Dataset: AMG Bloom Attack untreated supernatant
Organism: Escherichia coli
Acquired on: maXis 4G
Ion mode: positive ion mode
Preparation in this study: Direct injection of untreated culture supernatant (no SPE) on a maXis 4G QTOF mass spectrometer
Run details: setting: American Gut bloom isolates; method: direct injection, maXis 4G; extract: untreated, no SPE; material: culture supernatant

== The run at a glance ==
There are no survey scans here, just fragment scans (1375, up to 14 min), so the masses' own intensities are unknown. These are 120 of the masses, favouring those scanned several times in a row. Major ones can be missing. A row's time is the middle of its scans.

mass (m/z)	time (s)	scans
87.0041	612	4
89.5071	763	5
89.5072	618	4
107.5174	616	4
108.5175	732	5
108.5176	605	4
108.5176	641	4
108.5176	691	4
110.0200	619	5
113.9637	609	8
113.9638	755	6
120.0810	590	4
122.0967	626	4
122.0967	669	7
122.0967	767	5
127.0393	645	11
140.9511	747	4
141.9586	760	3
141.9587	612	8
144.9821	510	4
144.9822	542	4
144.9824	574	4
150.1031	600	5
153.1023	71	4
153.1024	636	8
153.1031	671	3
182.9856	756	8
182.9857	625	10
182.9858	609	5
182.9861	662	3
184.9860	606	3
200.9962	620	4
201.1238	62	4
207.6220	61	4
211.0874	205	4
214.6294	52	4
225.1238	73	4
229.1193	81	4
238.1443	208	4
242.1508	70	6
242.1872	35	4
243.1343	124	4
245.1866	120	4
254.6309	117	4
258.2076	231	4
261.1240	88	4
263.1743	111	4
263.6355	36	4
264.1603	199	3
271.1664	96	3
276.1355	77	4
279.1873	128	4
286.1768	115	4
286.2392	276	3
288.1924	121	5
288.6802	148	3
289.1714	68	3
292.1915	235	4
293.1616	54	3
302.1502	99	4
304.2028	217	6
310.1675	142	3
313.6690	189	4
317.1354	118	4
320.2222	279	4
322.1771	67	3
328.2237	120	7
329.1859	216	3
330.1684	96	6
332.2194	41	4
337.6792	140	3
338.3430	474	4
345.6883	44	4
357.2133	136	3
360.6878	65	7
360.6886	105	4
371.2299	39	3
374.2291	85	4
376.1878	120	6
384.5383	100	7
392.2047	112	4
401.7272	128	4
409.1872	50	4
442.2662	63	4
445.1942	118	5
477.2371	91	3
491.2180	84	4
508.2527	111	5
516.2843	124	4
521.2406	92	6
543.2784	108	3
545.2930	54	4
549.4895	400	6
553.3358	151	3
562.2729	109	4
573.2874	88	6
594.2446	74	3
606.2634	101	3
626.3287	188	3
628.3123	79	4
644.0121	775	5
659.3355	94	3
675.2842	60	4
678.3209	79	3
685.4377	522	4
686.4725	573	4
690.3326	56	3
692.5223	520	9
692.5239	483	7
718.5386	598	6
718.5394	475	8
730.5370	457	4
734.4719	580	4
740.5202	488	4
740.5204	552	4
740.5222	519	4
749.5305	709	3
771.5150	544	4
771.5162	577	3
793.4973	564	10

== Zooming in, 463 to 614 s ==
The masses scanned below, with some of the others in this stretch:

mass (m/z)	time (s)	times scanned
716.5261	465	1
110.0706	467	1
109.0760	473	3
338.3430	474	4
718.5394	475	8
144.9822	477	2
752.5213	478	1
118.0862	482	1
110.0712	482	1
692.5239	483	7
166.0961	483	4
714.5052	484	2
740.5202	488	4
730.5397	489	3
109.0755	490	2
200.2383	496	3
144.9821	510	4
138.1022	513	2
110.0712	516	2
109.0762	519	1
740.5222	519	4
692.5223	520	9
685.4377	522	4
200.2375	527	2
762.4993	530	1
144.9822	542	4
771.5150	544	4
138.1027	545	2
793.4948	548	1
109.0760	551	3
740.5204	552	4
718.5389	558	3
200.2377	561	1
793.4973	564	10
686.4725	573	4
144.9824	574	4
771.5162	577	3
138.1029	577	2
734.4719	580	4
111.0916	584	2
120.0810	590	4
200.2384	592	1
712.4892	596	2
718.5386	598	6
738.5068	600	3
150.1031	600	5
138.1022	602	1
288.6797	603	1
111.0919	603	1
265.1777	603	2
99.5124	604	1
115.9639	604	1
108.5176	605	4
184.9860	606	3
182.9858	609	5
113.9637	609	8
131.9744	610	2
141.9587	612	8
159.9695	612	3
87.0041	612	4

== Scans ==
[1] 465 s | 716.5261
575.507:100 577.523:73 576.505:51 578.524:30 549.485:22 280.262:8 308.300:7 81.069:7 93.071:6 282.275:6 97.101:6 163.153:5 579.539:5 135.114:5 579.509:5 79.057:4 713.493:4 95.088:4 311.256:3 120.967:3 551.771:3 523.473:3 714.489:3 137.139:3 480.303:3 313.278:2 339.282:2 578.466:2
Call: phosphatidylethanolamine; PE 34:2; C39H74NO8P; [M+H]+.
Assigned peaks:
579.539 C37H71O4+ (C2H4NO4P lost)
579.509 C33H72O5P+ (C6H3NO3 lost)
577.523 C37H69O4+ (C2H6NO4P lost)
575.507 C37H67O4+ (C2H8NO4P lost)
549.485 C35H65O4+ (C4H10NO4P lost)
97.101 C7H13+
93.071 C7H9+
81.069 C6H9+

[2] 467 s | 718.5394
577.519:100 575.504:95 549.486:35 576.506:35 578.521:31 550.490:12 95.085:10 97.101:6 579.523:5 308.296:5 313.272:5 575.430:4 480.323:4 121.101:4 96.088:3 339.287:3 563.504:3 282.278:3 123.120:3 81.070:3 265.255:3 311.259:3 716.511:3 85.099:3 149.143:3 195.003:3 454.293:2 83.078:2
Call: Lipid: PE 34:1 (C39H76NO8P, [M+H]+).
Assigned peaks:
577.519 C37H69O4+ (C2H8NO4P lost)
575.504 C37H67O4+
549.486 C35H65O4+ (C4H12NO4P lost)
308.296 C20H38NO+
97.101 C7H13+
95.085 C7H11+

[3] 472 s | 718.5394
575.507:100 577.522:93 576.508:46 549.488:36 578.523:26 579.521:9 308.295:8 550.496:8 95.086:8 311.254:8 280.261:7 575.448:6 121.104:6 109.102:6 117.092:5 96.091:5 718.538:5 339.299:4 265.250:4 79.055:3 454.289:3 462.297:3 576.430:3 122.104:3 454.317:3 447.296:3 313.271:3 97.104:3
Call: [M+H]+ of PE 34:1, C39H76NO8P (rule-based lipid annotation). Only the total of carbons and double bonds is known.
Assigned peaks:
718.538 C39H77NO8P+ (precursor)
577.522 C37H69O4+ (C2H8NO4P lost)
575.507 C37H67O4+
575.448 C32H64O6P+ (C7H13NO2 lost)
549.488 C35H65O4+ (C4H12NO4P lost)
308.295 C20H38NO+
117.092 C6H13O2+
109.102 C8H13+
95.086 C7H11+

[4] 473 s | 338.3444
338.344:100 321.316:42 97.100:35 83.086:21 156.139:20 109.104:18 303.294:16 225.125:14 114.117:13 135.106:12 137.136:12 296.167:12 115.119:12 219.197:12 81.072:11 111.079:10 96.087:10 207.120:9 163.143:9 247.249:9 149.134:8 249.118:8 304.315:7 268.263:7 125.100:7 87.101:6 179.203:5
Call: Ion formula C22H44NO+; adduct and structure open. A better scan would help confirm this.

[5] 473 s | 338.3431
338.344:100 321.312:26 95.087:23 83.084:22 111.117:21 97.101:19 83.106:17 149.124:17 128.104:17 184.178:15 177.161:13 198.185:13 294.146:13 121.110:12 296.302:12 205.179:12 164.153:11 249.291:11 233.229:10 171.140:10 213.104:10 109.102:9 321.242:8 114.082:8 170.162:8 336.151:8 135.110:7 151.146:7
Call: Ion formula C22H44NO+; adduct and structure open.

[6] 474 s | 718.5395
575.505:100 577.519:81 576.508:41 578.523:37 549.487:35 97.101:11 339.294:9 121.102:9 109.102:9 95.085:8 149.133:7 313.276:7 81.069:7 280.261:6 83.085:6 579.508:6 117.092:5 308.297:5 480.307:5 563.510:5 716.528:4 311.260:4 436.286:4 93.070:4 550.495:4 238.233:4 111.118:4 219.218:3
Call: Level 3: PE 34:1 | C39H76NO8P | [M+H]+.
Assigned peaks:
577.519 C37H69O4+ (C2H8NO4P lost)
575.505 C37H67O4+
549.487 C35H65O4+ (C4H12NO4P lost)
480.307 C23H47NO7P+
149.133 C11H17+
121.102 C9H13+
117.092 C6H13O2+
109.102 C8H13+
97.101 C7H13+
95.085 C7H11+
83.085 C6H11+
81.069 C6H9+

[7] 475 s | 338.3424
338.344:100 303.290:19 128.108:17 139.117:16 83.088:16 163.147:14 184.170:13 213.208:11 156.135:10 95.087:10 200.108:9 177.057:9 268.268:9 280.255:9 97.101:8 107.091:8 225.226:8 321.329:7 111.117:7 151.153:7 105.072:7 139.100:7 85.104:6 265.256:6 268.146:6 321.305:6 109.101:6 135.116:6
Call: Ion formula probably C22H44NO+.

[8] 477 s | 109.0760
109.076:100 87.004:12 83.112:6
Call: Ion formula probably C6H9N2+. A better scan would help confirm this.

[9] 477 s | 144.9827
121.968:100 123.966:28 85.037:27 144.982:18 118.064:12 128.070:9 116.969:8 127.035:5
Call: Likely inorganic or metal-containing ion. (p = 0.80)

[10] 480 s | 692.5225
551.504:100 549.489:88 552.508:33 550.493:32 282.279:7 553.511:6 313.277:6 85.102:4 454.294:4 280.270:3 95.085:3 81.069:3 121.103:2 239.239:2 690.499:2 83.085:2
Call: Lipid: PE 32:0 (C37H74NO8P, [M+H]+).
Assigned peaks:
551.504 C35H67O4+ (C2H8NO4P lost)
549.489 C35H65O4+
282.279 C18H36NO+

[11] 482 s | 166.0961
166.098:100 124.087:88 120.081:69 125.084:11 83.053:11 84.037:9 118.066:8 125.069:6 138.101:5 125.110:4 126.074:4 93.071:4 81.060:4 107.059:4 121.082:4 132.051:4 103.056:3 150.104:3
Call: By mass alone: 124.087 C6H10N3+, 120.081 C8H10N+.

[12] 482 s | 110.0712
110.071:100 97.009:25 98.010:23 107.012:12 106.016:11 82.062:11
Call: Ion C5H8N3+, likely [M+H]+ of C5H7N3; structure open.

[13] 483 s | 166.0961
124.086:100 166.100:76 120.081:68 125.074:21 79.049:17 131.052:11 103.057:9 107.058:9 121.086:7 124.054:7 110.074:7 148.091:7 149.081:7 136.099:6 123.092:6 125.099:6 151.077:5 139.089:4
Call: Mass differences fit C2H2O to 124.086. By mass alone: 124.086 C6H10N3+, 123.092 C7H11N2+, 120.081 C8H10N+.

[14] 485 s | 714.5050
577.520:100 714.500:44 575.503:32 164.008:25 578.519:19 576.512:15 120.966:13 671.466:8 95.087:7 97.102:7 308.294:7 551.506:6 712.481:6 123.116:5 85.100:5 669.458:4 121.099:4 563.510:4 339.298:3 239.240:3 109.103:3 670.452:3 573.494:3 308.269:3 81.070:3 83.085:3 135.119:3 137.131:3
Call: Comes out with scan 10, and the two masses fit one molecule, C37H74NO8P, as [M+H]+ there and [M+Na]+ here. Probably PE 32:0, C37H74NO8P, as [M+Na]+. (p = 0.81).
Assigned peaks:
714.500 C37H74NNaO8P+ (precursor)
671.466 C35H69NaO8P+ (C2H5N lost)
576.512 C33H71NO4P+ (C4H3NaO4 lost)
575.503 C35H68NaO4+ (C2H6NO4P lost)
551.506 C35H67O4+ (C2H7NNaO4P lost)
164.008 C2H8NNaO4P+
123.116 C9H15+
97.102 C7H13+
95.087 C7H11+

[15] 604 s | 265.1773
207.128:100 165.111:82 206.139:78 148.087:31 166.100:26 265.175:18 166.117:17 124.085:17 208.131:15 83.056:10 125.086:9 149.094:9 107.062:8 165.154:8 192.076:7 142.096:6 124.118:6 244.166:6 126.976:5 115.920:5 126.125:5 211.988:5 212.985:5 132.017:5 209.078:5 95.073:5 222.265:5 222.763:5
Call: Ion formula probably C12H21N6O+. This ion alone may not settle the call. Some main peaks are unassigned, so the spectrum may be mixed.

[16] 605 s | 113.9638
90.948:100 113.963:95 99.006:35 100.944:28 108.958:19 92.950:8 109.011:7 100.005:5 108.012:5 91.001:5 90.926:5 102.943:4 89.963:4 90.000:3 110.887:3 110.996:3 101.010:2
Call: Likely inorganic or metal-containing ion. (p = 0.80)

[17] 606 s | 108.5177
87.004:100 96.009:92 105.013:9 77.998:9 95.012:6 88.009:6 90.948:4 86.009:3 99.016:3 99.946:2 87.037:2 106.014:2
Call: No annotation.

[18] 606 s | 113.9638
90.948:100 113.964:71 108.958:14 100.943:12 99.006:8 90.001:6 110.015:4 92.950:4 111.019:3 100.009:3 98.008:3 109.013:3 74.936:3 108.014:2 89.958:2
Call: Likely inorganic or metal-containing ion. (p = 0.80)

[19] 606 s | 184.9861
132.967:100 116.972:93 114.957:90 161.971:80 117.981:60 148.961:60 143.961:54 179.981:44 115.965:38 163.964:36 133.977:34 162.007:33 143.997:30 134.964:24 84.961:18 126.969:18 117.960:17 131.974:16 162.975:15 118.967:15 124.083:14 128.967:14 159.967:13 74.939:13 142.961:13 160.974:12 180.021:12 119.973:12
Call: Likely inorganic or metal-containing ion. (p = 0.80)

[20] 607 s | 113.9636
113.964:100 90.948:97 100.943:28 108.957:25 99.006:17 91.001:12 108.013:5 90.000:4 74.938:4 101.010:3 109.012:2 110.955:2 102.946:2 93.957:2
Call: Likely inorganic or metal-containing ion. (p = 0.80)

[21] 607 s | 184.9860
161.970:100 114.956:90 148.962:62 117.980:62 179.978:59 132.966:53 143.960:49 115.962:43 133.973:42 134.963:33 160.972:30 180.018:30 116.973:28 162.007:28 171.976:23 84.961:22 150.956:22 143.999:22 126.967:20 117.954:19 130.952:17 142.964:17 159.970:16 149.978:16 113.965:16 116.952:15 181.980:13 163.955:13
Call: Likely inorganic or metal-containing ion. (p = 0.80)

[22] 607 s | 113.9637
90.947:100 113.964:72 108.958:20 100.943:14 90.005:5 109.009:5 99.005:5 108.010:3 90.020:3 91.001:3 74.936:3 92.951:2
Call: Likely inorganic or metal-containing ion. (p = 0.80)

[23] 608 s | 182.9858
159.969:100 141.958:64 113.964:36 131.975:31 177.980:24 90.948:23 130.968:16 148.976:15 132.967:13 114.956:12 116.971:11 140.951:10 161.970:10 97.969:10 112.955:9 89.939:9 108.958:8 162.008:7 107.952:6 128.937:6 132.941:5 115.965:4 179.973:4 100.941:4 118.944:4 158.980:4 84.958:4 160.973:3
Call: Likely inorganic or metal-containing ion. A better scan would help confirm this. (p = 0.78)

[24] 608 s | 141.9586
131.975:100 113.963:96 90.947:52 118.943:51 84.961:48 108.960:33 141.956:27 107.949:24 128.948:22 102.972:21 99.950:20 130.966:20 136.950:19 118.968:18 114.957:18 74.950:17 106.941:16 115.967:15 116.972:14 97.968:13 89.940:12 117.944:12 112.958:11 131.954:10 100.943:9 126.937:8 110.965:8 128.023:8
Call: Likely inorganic or metal-containing ion. (p = 0.80)

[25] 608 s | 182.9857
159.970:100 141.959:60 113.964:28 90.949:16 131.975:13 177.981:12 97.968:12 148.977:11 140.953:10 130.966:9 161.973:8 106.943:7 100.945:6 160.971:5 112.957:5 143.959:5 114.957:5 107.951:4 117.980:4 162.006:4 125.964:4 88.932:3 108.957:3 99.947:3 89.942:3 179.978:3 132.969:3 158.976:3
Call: Likely inorganic or metal-containing ion. (p = 0.80)

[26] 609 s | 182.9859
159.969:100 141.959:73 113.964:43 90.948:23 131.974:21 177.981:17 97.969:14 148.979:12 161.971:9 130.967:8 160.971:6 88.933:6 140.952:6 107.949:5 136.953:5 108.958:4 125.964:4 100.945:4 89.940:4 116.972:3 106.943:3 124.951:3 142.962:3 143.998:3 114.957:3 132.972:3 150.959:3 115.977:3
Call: Likely inorganic or metal-containing ion. (p = 0.80)

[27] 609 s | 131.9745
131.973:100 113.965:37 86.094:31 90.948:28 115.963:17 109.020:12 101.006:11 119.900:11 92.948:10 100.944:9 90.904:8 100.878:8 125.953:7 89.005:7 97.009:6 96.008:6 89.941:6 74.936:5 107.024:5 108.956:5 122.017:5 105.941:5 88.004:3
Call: Likely inorganic or metal-containing ion. A better scan would help confirm this. (p = 0.78)

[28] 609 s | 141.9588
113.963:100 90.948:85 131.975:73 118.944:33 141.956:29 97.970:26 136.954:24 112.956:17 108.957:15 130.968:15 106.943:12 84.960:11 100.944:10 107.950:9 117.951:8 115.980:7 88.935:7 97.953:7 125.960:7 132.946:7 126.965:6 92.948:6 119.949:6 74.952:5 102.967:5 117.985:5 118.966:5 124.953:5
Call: Likely inorganic or metal-containing ion. (p = 0.80)

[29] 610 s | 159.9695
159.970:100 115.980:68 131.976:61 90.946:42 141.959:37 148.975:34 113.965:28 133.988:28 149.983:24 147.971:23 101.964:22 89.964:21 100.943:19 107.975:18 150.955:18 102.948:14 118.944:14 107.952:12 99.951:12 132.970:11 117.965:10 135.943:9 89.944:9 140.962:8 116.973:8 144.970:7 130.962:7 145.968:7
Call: Likely inorganic or metal-containing ion. (p = 0.80)

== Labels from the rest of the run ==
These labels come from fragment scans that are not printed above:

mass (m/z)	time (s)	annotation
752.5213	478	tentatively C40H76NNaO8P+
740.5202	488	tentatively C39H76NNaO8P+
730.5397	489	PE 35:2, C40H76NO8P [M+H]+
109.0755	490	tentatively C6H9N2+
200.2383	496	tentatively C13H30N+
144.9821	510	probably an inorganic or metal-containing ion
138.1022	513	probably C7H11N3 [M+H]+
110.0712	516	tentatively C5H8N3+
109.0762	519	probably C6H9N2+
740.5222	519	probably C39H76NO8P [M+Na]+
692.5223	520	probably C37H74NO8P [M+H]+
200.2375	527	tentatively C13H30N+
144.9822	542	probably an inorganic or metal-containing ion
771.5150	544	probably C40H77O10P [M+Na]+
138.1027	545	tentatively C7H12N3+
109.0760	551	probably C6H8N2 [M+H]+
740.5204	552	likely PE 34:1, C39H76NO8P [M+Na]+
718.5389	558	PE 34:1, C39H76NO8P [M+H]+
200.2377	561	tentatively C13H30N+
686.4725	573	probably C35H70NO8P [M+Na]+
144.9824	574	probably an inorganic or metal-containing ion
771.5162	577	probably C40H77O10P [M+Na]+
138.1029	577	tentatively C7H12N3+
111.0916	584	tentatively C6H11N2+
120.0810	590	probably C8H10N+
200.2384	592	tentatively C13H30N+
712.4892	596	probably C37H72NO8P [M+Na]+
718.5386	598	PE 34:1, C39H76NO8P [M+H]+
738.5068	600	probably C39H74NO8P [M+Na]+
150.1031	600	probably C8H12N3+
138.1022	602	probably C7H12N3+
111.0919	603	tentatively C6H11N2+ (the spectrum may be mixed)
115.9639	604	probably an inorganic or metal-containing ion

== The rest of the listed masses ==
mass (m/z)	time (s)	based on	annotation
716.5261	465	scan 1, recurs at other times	PE 34:2, C39H74NO8P [M+H]+ (perhaps background, or a peak's tail)
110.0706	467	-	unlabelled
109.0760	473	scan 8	tentatively C6H9N2+
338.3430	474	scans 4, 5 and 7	probably C22H44NO+
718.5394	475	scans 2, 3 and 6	PE 34:1, C39H76NO8P [M+H]+
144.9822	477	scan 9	probably an inorganic or metal-containing ion
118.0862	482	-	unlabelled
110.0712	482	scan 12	probably C5H7N3 [M+H]+
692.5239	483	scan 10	PE 32:0, C37H74NO8P [M+H]+
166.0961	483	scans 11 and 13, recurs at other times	unlabelled (perhaps background, or a peak's tail)
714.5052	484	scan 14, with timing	probably [M+Na]+ of the molecule that gives 692.5239 (PE 32:0)
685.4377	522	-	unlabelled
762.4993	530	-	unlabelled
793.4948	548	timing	probably [M+2Na-H]+ of the molecule that gives 771.5150 (C40H77O10P)
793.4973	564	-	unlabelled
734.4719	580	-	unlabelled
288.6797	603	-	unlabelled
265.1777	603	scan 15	tentatively C12H21N6O+ (the spectrum may be mixed)
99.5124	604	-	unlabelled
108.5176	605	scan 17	unlabelled
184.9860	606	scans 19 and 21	probably an inorganic or metal-containing ion
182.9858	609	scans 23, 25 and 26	probably an inorganic or metal-containing ion
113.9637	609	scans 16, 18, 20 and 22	probably an inorganic or metal-containing ion
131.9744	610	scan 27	probably an inorganic or metal-containing ion
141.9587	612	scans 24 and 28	probably an inorganic or metal-containing ion
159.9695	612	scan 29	probably an inorganic or metal-containing ion
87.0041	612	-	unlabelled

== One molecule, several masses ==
- At 483 s, 2 masses probably come from one molecule, PE 32:0 (C37H74NO8P): 692.5239 [M+H]+ and 714.5052 [M+Na]+.
- At 544 s, 2 masses probably come from one molecule, C40H77O10P: 771.5150 [M+Na]+ and 793.4948 [M+2Na-H]+.